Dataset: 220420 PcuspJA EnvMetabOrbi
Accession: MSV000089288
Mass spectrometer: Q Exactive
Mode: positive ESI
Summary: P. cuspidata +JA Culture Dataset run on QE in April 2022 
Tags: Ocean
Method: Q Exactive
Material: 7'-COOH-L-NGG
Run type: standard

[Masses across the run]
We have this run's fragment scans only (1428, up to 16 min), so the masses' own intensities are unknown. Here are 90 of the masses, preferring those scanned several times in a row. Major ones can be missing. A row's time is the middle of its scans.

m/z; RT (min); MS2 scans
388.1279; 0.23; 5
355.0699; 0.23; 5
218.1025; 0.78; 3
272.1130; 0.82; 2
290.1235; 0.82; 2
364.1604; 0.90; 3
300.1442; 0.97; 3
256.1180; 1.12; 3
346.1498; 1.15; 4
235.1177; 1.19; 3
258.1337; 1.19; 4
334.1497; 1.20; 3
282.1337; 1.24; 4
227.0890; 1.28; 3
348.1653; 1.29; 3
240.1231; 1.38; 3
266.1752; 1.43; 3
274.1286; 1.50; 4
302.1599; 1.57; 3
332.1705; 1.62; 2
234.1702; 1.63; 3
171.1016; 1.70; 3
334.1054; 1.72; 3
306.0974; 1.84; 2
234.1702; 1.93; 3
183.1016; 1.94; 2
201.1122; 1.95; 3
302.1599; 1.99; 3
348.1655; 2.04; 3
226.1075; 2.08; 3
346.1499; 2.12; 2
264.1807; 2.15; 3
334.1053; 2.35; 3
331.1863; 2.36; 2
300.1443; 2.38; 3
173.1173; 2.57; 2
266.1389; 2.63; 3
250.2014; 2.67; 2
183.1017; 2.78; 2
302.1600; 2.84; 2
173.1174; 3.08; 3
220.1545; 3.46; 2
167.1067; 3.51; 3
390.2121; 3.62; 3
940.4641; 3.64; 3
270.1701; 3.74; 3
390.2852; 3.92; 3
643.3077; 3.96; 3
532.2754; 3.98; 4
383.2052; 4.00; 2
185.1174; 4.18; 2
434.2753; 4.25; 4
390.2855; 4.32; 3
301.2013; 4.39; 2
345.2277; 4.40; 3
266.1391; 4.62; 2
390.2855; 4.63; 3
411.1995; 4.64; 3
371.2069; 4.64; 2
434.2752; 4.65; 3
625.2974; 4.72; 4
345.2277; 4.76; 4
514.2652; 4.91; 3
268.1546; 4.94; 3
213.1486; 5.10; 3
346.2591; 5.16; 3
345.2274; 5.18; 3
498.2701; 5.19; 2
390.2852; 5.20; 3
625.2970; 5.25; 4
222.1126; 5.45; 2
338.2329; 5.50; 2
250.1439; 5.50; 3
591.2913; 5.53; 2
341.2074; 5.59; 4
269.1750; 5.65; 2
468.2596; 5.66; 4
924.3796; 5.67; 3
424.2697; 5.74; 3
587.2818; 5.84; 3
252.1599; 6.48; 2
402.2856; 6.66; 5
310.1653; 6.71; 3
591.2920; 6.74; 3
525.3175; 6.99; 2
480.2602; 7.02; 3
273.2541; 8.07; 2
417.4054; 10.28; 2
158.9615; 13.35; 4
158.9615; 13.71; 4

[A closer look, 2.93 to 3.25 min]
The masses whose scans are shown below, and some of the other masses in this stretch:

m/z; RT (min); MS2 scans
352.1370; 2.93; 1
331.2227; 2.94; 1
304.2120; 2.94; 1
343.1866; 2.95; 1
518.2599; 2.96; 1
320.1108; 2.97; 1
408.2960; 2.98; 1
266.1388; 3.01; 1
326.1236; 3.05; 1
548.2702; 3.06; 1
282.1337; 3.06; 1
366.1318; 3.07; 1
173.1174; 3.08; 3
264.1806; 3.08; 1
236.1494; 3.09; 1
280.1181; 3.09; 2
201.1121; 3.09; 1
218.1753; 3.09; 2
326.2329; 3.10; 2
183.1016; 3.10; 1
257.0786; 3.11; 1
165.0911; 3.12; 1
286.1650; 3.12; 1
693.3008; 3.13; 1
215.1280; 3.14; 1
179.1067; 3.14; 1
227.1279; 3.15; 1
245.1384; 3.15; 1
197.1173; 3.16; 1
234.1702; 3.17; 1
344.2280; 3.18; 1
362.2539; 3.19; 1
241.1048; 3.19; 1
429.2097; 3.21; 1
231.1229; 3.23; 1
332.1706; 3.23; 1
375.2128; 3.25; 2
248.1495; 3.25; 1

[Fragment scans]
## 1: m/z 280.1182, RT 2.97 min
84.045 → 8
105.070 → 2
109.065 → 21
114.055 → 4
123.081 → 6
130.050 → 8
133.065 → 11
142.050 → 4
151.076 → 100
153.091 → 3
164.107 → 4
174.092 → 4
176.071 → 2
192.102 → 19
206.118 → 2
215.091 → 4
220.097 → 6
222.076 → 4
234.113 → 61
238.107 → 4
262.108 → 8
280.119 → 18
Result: The ion is C14H18NO5+. Class: Carboxylic acids and derivatives.
Peak assignments:
- 84.045 C4H6NO+ loss of C10H12O4
- 109.065 C7H9O+ loss of C7H9NO4
- 114.055 C5H8NO2+ loss of C9H10O3
- 123.081 C8H11O+ loss of C6H7NO4
- 130.050 C5H8NO3+ loss of C9H10O2
- 133.065 C9H9O+ loss of C5H9NO4
- 151.076 C9H11O2+ loss of C5H7NO3
- 174.092 C11H12NO+ loss of C3H6O4
- 192.102 C11H14NO2+ loss of C3H4O3
- 220.097 C12H14NO3+ loss of C2H4O2
- 222.076 C11H12NO4+ loss of C3H6O
- 234.113 C13H16NO3+ loss of CH2O2
- 238.107 C12H16NO4+ loss of C2H2O
- 262.108 C14H16NO4+ loss of H2O
- 280.119 C14H18NO5+ precursor

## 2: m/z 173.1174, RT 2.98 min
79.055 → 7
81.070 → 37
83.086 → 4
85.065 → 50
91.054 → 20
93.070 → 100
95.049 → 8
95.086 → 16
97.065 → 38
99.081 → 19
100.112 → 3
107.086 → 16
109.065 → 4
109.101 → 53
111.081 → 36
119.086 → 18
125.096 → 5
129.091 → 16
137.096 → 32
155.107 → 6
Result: The ion is C9H17O3+.
Peak assignments:
- 79.055 C6H7+
- 81.070 C6H9+ loss of C3H8O3
- 85.065 C5H9O+ loss of C4H8O2
- 91.054 C7H7+
- 93.070 C7H9+
- 95.049 C6H7O+
- 95.086 C7H11+ loss of C2H6O3
- 97.065 C6H9O+ loss of C3H8O2
- 99.081 C6H11O+ loss of C3H6O2
- 107.086 C8H11+
- 109.101 C8H13+ loss of CH2O2 + H2O
- 111.081 C7H11O+ loss of C2H6O2
- 119.086 C9H11+ loss of 3 H2O
- 125.096 C8H13O+ loss of CH4O2
- 129.091 C7H13O2+ loss of C2H4O
- 155.107 C9H15O2+ loss of H2O

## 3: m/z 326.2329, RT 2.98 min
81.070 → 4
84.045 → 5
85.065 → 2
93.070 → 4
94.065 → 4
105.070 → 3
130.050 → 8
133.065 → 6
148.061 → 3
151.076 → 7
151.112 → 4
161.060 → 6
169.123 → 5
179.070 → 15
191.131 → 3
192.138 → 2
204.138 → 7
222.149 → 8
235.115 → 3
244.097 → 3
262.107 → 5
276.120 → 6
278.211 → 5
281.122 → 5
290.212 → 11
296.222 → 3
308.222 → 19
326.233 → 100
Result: The ion is C18H32NO4+.
Peak assignments:
- 81.070 C6H9+
- 84.045 C4H6NO+
- 85.065 C5H9O+
- 93.070 C7H9+
- 94.065 C6H8N+
- 105.070 C8H9+
- 130.050 C5H8NO3+ loss of C13H24O
- 133.065 C9H9O+
- 148.061 C5H10NO4+ loss of C13H22
- 151.076 C9H11O2+ loss of C9H21NO2
- 151.112 C10H15O+ loss of C8H17NO3
- 161.060 C10H9O2+
- 169.123 C10H17O2+ loss of C8H15NO2
- 179.070 C10H11O3+
- 191.131 C12H17NO+•
- 192.138 C12H18NO+ loss of C6H14O3
- 222.149 C13H20NO2+ loss of C5H12O2
- 278.211 C17H28NO2+ loss of CH4O2
- 290.212 C18H28NO2+ loss of 2 H2O
- 296.222 C17H30NO3+ loss of CH2O
- 308.222 C18H30NO3+ loss of H2O
- 326.233 C18H32NO4+ precursor

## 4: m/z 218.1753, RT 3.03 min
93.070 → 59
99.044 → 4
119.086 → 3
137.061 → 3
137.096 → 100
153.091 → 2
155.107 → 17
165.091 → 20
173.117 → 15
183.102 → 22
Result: Ion C11H24NO3+, likely [M+NH4]+ of C11H20O3; structure open.
Peak assignments:
- 93.070 C7H9+
- 155.107 C9H15O2+
- 173.117 C9H17O3+ loss of C2H7N

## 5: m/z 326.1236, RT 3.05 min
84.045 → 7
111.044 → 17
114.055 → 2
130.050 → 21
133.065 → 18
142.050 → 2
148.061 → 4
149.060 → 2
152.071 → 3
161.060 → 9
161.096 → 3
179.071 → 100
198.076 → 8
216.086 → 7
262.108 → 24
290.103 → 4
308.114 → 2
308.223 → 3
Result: Ion C15H20NO7+, likely [M+H]+ of C15H19NO7; structure open. Class: Carboxylic acids and derivatives.
Peak assignments:
- 84.045 C4H6NO+
- 111.044 C6H7O2+
- 130.050 C5H8NO3+ loss of C10H12O4
- 133.065 C9H9O+ loss of C6H11NO6
- 148.061 C5H10NO4+ loss of C10H10O3
- 161.060 C10H9O2+ loss of C5H11NO5
- 179.071 C10H11O3+ loss of C5H9NO4
- 198.076 C9H12NO4+ loss of C6H8O3
- 216.086 C9H14NO5+ loss of C6H6O2
- 262.108 C14H16NO4+ loss of CH2O2 + H2O

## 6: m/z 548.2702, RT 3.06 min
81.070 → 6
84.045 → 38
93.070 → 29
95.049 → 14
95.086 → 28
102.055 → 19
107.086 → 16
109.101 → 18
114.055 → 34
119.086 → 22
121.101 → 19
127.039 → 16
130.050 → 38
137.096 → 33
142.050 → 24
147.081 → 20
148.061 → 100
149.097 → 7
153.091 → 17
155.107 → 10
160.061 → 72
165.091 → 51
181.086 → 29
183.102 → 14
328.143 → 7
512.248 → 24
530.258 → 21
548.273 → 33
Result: Ion formula probably C25H42NO12+.
Peak assignments:
- 81.070 C6H9+
- 84.045 C4H6NO+
- 93.070 C7H9+
- 95.049 C6H7O+
- 95.086 C7H11+
- 102.055 C4H8NO2+
- 107.086 C8H11+
- 109.101 C8H13+
- 114.055 C5H8NO2+
- 119.086 C9H11+
- 127.039 C6H7O3+
- 130.050 C5H8NO3+
- 142.050 C6H8NO3+
- 147.081 C10H11O+
- 148.061 C5H10NO4+
- 149.097 C10H13O+
- 153.091 C9H13O2+
- 155.107 C9H15O2+
- 160.061 C6H10NO4+
- 165.091 C10H13O2+
- 181.086 C10H13O3+
- 183.102 C10H15O3+
- 548.273 C25H42NO12+ precursor

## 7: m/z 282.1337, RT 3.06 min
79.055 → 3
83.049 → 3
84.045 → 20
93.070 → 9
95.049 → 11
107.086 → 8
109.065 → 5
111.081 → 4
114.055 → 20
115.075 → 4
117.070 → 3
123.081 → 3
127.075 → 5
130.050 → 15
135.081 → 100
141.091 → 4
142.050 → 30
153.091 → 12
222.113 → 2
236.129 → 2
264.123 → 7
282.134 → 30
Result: The ion is C14H20NO5+. Class: Carboxylic acids and derivatives.
Peak assignments:
- 84.045 C4H6NO+ loss of C10H14O4
- 93.070 C7H9+ loss of C7H11NO5
- 95.049 C6H7O+ loss of C8H13NO4
- 107.086 C8H11+ loss of C6H9NO5
- 109.065 C7H9O+ loss of C7H11NO4
- 111.081 C7H11O+ loss of C7H9NO4
- 114.055 C5H8NO2+ loss of C9H12O3
- 127.075 C7H11O2+ loss of C7H9NO3
- 130.050 C5H8NO3+ loss of C9H12O2
- 135.081 C9H11O+ loss of C5H9NO4
- 142.050 C6H8NO3+ loss of C8H12O2
- 153.091 C9H13O2+ loss of C5H7NO3
- 264.123 C14H18NO4+ loss of H2O
- 282.134 C14H20NO5+ precursor

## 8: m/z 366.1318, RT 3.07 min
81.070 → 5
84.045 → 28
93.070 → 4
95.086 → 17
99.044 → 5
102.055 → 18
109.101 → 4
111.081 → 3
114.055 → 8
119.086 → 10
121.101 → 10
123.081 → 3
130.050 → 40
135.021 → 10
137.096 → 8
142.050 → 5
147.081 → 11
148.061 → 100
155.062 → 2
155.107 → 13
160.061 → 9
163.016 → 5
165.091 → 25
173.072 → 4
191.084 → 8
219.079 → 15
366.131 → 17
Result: Small ions: 165.091 C10H13O2+, 160.061 C6H10NO4+, 155.107 C9H15O2+, 148.061 C5H10NO4+, 130.050 C5H8NO3+, 119.086 C9H11+, 114.055 C5H8NO2+, 102.055 C4H8NO2+, 99.044 C5H7O2+, 95.086 C7H11+, 84.045 C4H6NO+. Often a marker: 84.045 (glutamate or glutamine fragment); isomers are possible.

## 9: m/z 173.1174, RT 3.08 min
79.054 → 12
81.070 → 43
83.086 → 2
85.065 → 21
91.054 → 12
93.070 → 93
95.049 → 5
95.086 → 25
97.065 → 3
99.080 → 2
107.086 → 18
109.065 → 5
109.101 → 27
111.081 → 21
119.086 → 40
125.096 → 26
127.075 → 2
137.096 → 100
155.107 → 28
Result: The ion is C9H17O3+.
Peak assignments:
- 79.054 C6H7+
- 81.070 C6H9+ loss of C3H8O3
- 85.065 C5H9O+ loss of C4H8O2
- 91.054 C7H7+
- 93.070 C7H9+
- 95.049 C6H7O+
- 95.086 C7H11+ loss of C2H6O3
- 107.086 C8H11+
- 109.065 C7H9O+
- 109.101 C8H13+ loss of CH2O2 + H2O
- 111.081 C7H11O+ loss of C2H6O2
- 119.086 C9H11+ loss of 3 H2O
- 125.096 C8H13O+ loss of CH4O2
- 155.107 C9H15O2+ loss of H2O

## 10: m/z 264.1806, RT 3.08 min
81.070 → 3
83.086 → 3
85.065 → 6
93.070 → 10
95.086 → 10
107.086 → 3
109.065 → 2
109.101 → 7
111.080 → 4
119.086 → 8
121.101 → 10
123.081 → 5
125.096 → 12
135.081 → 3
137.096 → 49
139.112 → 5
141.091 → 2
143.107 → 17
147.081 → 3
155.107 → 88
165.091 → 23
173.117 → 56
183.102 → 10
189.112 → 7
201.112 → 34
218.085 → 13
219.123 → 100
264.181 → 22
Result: Ion C12H26NO5+, likely [M+NH4]+ of C12H22O5; structure open.
Peak assignments:
- 85.065 C5H9O+ loss of C7H17NO4
- 93.070 C7H9+
- 95.086 C7H11+
- 109.101 C8H13+
- 111.080 C7H11O+
- 119.086 C9H11+
- 123.081 C8H11O+
- 125.096 C8H13O+
- 139.112 C9H15O+
- 143.107 C8H15O2+ loss of C4H11NO3
- 155.107 C9H15O2+
- 165.091 C10H13O2+
- 173.117 C9H17O3+ loss of C3H9NO2
- 183.102 C10H15O3+
- 189.112 C9H17O4+ loss of C3H9NO
- 201.112 C10H17O4+
- 219.123 C10H19O5+ loss of C2H7N
- 264.181 C12H26NO5+ precursor

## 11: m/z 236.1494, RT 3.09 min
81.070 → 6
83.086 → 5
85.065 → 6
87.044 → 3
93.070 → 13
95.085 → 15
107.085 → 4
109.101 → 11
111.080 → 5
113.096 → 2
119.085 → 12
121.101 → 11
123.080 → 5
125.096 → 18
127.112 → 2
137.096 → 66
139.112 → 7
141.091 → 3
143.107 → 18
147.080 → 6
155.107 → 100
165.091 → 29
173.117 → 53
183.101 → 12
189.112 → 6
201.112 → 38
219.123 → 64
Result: Ion C10H22NO5+, likely [M+NH4]+ of C10H18O5; structure open.
Peak assignments:
- 81.070 C6H9+
- 83.086 C6H11+ loss of C4H11NO5
- 85.065 C5H9O+ loss of C5H13NO4
- 93.070 C7H9+
- 95.085 C7H11+
- 107.085 C8H11+
- 109.101 C8H13+
- 111.080 C7H11O+
- 119.085 C9H11+
- 123.080 C8H11O+
- 125.096 C8H13O+
- 139.112 C9H15O+
- 143.107 C8H15O2+ loss of C2H7NO3
- 147.080 C10H11O+
- 155.107 C9H15O2+
- 165.091 C10H13O2+
- 173.117 C9H17O3+ loss of CH5NO2
- 183.101 C10H15O3+ loss of 2 H2O + NH3
- 189.112 C9H17O4+ loss of CH5NO
- 201.112 C10H17O4+ loss of H2O + NH3
- 219.123 C10H19O5+ loss of NH3

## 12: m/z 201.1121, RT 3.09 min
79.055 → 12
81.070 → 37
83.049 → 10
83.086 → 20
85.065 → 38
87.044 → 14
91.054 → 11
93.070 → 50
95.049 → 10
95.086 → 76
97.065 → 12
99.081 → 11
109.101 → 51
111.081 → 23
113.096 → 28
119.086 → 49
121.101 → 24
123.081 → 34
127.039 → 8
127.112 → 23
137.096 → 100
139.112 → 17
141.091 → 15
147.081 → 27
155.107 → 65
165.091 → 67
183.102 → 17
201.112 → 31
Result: Elutes with scan 11, and together they fit one molecule, C10H18O5, as [M+NH4]+ there and [M+H-H2O]+ here. So this ion is probably C10H17O4+.
Peak assignments:
- 79.055 C6H7+ loss of C4H10O4
- 81.070 C6H9+ loss of C4H8O4
- 83.049 C5H7O+ loss of C5H10O3
- 83.086 C6H11+ loss of C4H6O4
- 85.065 C5H9O+ loss of C5H8O3
- 87.044 C4H7O2+ loss of C6H10O2
- 91.054 C7H7+
- 93.070 C7H9+ loss of C3H8O4
- 95.049 C6H7O+ loss of C4H10O3
- 95.086 C7H11+ loss of C3H6O4
- 97.065 C6H9O+ loss of C4H8O3
- 99.081 C6H11O+ loss of C4H6O3
- 109.101 C8H13+ loss of C2H4O4
- 111.081 C7H11O+ loss of C3H6O3
- 113.096 C7H13O+ loss of C3H4O3
- 119.086 C9H11+
- 123.081 C8H11O+ loss of C2H6O3
- 127.039 C6H7O3+ loss of C4H10O
- 127.112 C8H15O+ loss of C2H2O3
- 139.112 C9H15O+ loss of CH2O3
- 141.091 C8H13O2+ loss of C2H4O2
- 147.081 C10H11O+ loss of 3 H2O
- 155.107 C9H15O2+ loss of CH2O2
- 165.091 C10H13O2+ loss of 2 H2O
- 183.102 C10H15O3+ loss of H2O
- 201.112 C10H17O4+ precursor

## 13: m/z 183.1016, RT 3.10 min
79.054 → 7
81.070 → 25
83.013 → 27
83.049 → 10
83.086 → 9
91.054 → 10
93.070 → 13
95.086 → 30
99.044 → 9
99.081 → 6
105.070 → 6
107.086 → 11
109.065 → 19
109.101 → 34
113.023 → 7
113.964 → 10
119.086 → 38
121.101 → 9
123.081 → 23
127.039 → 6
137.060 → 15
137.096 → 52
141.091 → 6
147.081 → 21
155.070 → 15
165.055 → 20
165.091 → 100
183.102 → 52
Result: Elutes with scan 11, and together they fit one molecule, C10H18O5, as [M+NH4]+ there and [M+H-2H2O]+ here. The ion is then C10H15O3+.
Peak assignments:
- 79.054 C6H7+ loss of C4H8O3
- 81.070 C6H9+ loss of C4H6O3
- 83.013 C4H3O2+ loss of C6H12O
- 83.049 C5H7O+ loss of C5H8O2
- 83.086 C6H11+ loss of C4H4O3
- 91.054 C7H7+ loss of C3H8O3
- 93.070 C7H9+ loss of C3H6O3
- 95.086 C7H11+ loss of C3H4O3
- 99.044 C5H7O2+ loss of C5H8O
- 99.081 C6H11O+ loss of C4H4O2
- 105.070 C8H9+ loss of C2H6O3
- 107.086 C8H11+ loss of C2H4O3
- 109.065 C7H9O+ loss of C3H6O2
- 109.101 C8H13+ loss of C2H2O3
- 113.023 C5H5O3+ loss of C5H10
- 119.086 C9H11+ loss of CH2O2 + H2O
- 123.081 C8H11O+ loss of C2H4O2
- 127.039 C6H7O3+ loss of C4H8
- 137.060 C8H9O2+ loss of C2H6O
- 141.091 C8H13O2+ loss of C2H2O
- 147.081 C10H11O+ loss of 2 H2O
- 155.070 C8H11O3+ loss of C2H4
- 165.091 C10H13O2+ loss of H2O
- 183.102 C10H15O3+ precursor

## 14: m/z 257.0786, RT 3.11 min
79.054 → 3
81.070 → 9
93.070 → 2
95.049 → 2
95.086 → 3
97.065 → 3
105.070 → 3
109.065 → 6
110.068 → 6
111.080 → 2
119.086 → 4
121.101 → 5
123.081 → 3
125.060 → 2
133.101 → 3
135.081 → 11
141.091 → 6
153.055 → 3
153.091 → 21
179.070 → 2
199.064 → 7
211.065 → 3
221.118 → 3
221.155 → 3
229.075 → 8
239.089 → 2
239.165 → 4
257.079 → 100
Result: Appears at about the same time as scan 11, and the two masses fit one molecule, C10H18O5, as [M+NH4]+ there and [M+K]+ here. That would make the ion C10H18KO5+.
Peak assignments:
- 79.054 C6H7+
- 81.070 C6H9+ loss of C4H9KO5
- 93.070 C7H9+
- 95.049 C6H7O+
- 95.086 C7H11+ loss of C3H7KO5
- 97.065 C6H9O+ loss of C4H9KO4
- 105.070 C8H9+
- 109.065 C7H9O+
- 111.080 C7H11O+ loss of C3H7KO4
- 119.086 C9H11+
- 123.081 C8H11O+
- 125.060 C7H9O2+
- 133.101 C10H13+
- 135.081 C9H11O+
- 141.091 C8H13O2+ loss of C2H5KO3
- 153.055 C8H9O3+
- 153.091 C9H13O2+
- 257.079 C10H18KO5+ precursor

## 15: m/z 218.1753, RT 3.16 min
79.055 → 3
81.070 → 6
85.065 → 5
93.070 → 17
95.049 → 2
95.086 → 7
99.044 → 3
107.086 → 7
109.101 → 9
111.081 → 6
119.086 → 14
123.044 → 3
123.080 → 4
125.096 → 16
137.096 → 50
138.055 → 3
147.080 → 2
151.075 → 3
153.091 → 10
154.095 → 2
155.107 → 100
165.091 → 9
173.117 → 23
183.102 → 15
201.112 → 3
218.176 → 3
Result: Ion C11H24NO3+, likely [M+NH4]+ of C11H20O3; structure open.
Peak assignments:
- 81.070 C6H9+
- 85.065 C5H9O+ loss of C6H15NO2
- 93.070 C7H9+
- 95.086 C7H11+
- 107.086 C8H11+
- 109.101 C8H13+
- 111.081 C7H11O+
- 119.086 C9H11+
- 123.080 C8H11O+
- 125.096 C8H13O+
- 155.107 C9H15O2+
- 173.117 C9H17O3+ loss of C2H7N
- 218.176 C11H24NO3+ precursor

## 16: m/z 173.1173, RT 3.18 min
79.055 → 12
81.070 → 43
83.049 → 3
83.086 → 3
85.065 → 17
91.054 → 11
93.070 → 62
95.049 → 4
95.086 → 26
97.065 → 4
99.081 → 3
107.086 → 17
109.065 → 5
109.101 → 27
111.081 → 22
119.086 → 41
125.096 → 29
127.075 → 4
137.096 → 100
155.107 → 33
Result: The ion is C9H17O3+.
Peak assignments:
- 79.055 C6H7+
- 81.070 C6H9+ loss of C3H8O3
- 85.065 C5H9O+ loss of C4H8O2
- 91.054 C7H7+
- 93.070 C7H9+
- 95.049 C6H7O+
- 95.086 C7H11+ loss of C2H6O3
- 107.086 C8H11+
- 109.065 C7H9O+
- 109.101 C8H13+ loss of CH2O2 + H2O
- 111.081 C7H11O+ loss of C2H6O2
- 119.086 C9H11+ loss of 3 H2O
- 125.096 C8H13O+ loss of CH4O2
- 127.075 C7H11O2+ loss of C2H6O
- 155.107 C9H15O2+ loss of H2O

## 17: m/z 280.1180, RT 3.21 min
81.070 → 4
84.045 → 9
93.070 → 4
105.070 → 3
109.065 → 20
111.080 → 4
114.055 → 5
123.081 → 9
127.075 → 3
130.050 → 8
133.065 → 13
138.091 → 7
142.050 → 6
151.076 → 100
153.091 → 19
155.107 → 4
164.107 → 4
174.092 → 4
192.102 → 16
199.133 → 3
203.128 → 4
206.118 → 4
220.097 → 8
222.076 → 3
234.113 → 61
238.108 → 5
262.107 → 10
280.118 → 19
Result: The ion is C14H18NO5+. Class: Carboxylic acids and derivatives.
Peak assignments:
- 84.045 C4H6NO+ loss of C10H12O4
- 109.065 C7H9O+ loss of C7H9NO4
- 114.055 C5H8NO2+ loss of C9H10O3
- 123.081 C8H11O+ loss of C6H7NO4
- 130.050 C5H8NO3+ loss of C9H10O2
- 133.065 C9H9O+ loss of C5H9NO4
- 138.091 C8H12NO+ loss of C6H6O4
- 142.050 C6H8NO3+ loss of C8H10O2
- 151.076 C9H11O2+ loss of C5H7NO3
- 153.091 C9H13O2+ loss of C5H5NO3
- 155.107 C9H15O2+ loss of C5H3NO3
- 192.102 C11H14NO2+ loss of C3H4O3
- 220.097 C12H14NO3+ loss of C2H4O2
- 234.113 C13H16NO3+ loss of CH2O2
- 238.108 C12H16NO4+ loss of C2H2O
- 262.107 C14H16NO4+ loss of H2O
- 280.118 C14H18NO5+ precursor

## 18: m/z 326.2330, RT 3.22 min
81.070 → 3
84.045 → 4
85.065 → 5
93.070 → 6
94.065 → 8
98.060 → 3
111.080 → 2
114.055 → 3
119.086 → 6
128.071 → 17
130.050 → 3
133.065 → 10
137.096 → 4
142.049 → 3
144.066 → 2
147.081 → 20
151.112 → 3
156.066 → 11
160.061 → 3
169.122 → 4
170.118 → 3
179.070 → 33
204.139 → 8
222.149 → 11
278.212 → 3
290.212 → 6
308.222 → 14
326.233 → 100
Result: Ion C18H32NO4+, likely [M+H]+ of C18H31NO4; structure open.
Peak assignments:
- 81.070 C6H9+
- 84.045 C4H6NO+
- 85.065 C5H9O+
- 93.070 C7H9+
- 94.065 C6H8N+
- 98.060 C5H8NO+
- 111.080 C7H11O+
- 114.055 C5H8NO2+
- 119.086 C9H11+
- 128.071 C6H10NO2+ loss of C12H22O2
- 130.050 C5H8NO3+ loss of C13H24O
- 133.065 C9H9O+
- 142.049 C6H8NO3+ loss of C12H24O
- 144.066 C6H10NO3+ loss of C12H22O
- 147.081 C10H11O+
- 151.112 C10H15O+ loss of C8H17NO3
- 156.066 C7H10NO3+ loss of C11H22O
- 160.061 C6H10NO4+ loss of C12H22
- 169.122 C10H17O2+ loss of C8H15NO2
- 170.118 C9H16NO2+ loss of C9H16O2
- 179.070 C10H11O3+
- 222.149 C13H20NO2+ loss of C5H12O2
- 278.212 C17H28NO2+ loss of CH4O2
- 290.212 C18H28NO2+ loss of 2 H2O
- 308.222 C18H30NO3+ loss of H2O
- 326.233 C18H32NO4+ precursor

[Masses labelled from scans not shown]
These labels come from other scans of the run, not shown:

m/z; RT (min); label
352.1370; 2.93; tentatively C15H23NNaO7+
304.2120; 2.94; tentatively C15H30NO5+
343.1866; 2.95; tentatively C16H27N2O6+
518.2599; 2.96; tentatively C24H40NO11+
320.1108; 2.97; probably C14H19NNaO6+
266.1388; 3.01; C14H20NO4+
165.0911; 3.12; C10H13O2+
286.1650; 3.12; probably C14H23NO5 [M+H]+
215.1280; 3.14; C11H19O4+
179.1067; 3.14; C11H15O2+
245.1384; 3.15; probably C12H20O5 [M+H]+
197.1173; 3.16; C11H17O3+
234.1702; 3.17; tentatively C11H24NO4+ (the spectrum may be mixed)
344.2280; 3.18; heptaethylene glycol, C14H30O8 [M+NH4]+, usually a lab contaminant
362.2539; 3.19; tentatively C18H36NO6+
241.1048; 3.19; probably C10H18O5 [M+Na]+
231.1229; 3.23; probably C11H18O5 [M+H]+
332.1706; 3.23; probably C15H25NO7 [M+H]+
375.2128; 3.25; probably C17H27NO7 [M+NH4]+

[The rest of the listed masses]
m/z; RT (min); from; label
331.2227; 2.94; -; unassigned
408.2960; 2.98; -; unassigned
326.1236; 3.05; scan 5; probably C15H19NO7 [M+H]+
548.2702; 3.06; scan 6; tentatively C25H42NO12+
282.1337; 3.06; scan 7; C14H20NO5+
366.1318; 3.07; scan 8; unassigned
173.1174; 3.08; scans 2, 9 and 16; C9H17O3+
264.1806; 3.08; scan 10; probably C12H22O5 [M+NH4]+
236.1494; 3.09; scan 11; probably C10H18O5 [M+NH4]+
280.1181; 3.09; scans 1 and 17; C14H18NO5+
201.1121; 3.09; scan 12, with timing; probably [M+H-H2O]+ of the molecule that gives 236.1494 (C10H18O5)
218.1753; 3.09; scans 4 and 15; probably C11H20O3 [M+NH4]+
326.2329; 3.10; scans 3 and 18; probably C18H31NO4 [M+H]+
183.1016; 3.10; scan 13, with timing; probably [M+H-2H2O]+ of the molecule that gives 236.1494 (C10H18O5)
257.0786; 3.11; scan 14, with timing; probably [M+K]+ of the molecule that gives 236.1494 (C10H18O5)
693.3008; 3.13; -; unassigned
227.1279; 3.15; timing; probably [M+H-H2O]+ of the molecule that gives 245.1384 (C12H20O5)
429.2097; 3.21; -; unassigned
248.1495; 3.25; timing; probably [M+NH4]+ of the molecule that gives 231.1229 (C11H18O5)

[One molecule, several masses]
- At 3.09 min, 4 masses probably come from one molecule, C10H18O5: 236.1494 [M+NH4]+, 257.0786 [M+K]+, 201.1121 [M+H-H2O]+ and 183.1016 [M+H-2H2O]+.
- At 3.15 min, 2 masses probably come from one molecule, C12H20O5: 245.1384 [M+H]+ and 227.1279 [M+H-H2O]+.
- At 3.23 min, 2 masses probably come from one molecule, C11H18O5: 231.1229 [M+H]+ and 248.1495 [M+NH4]+.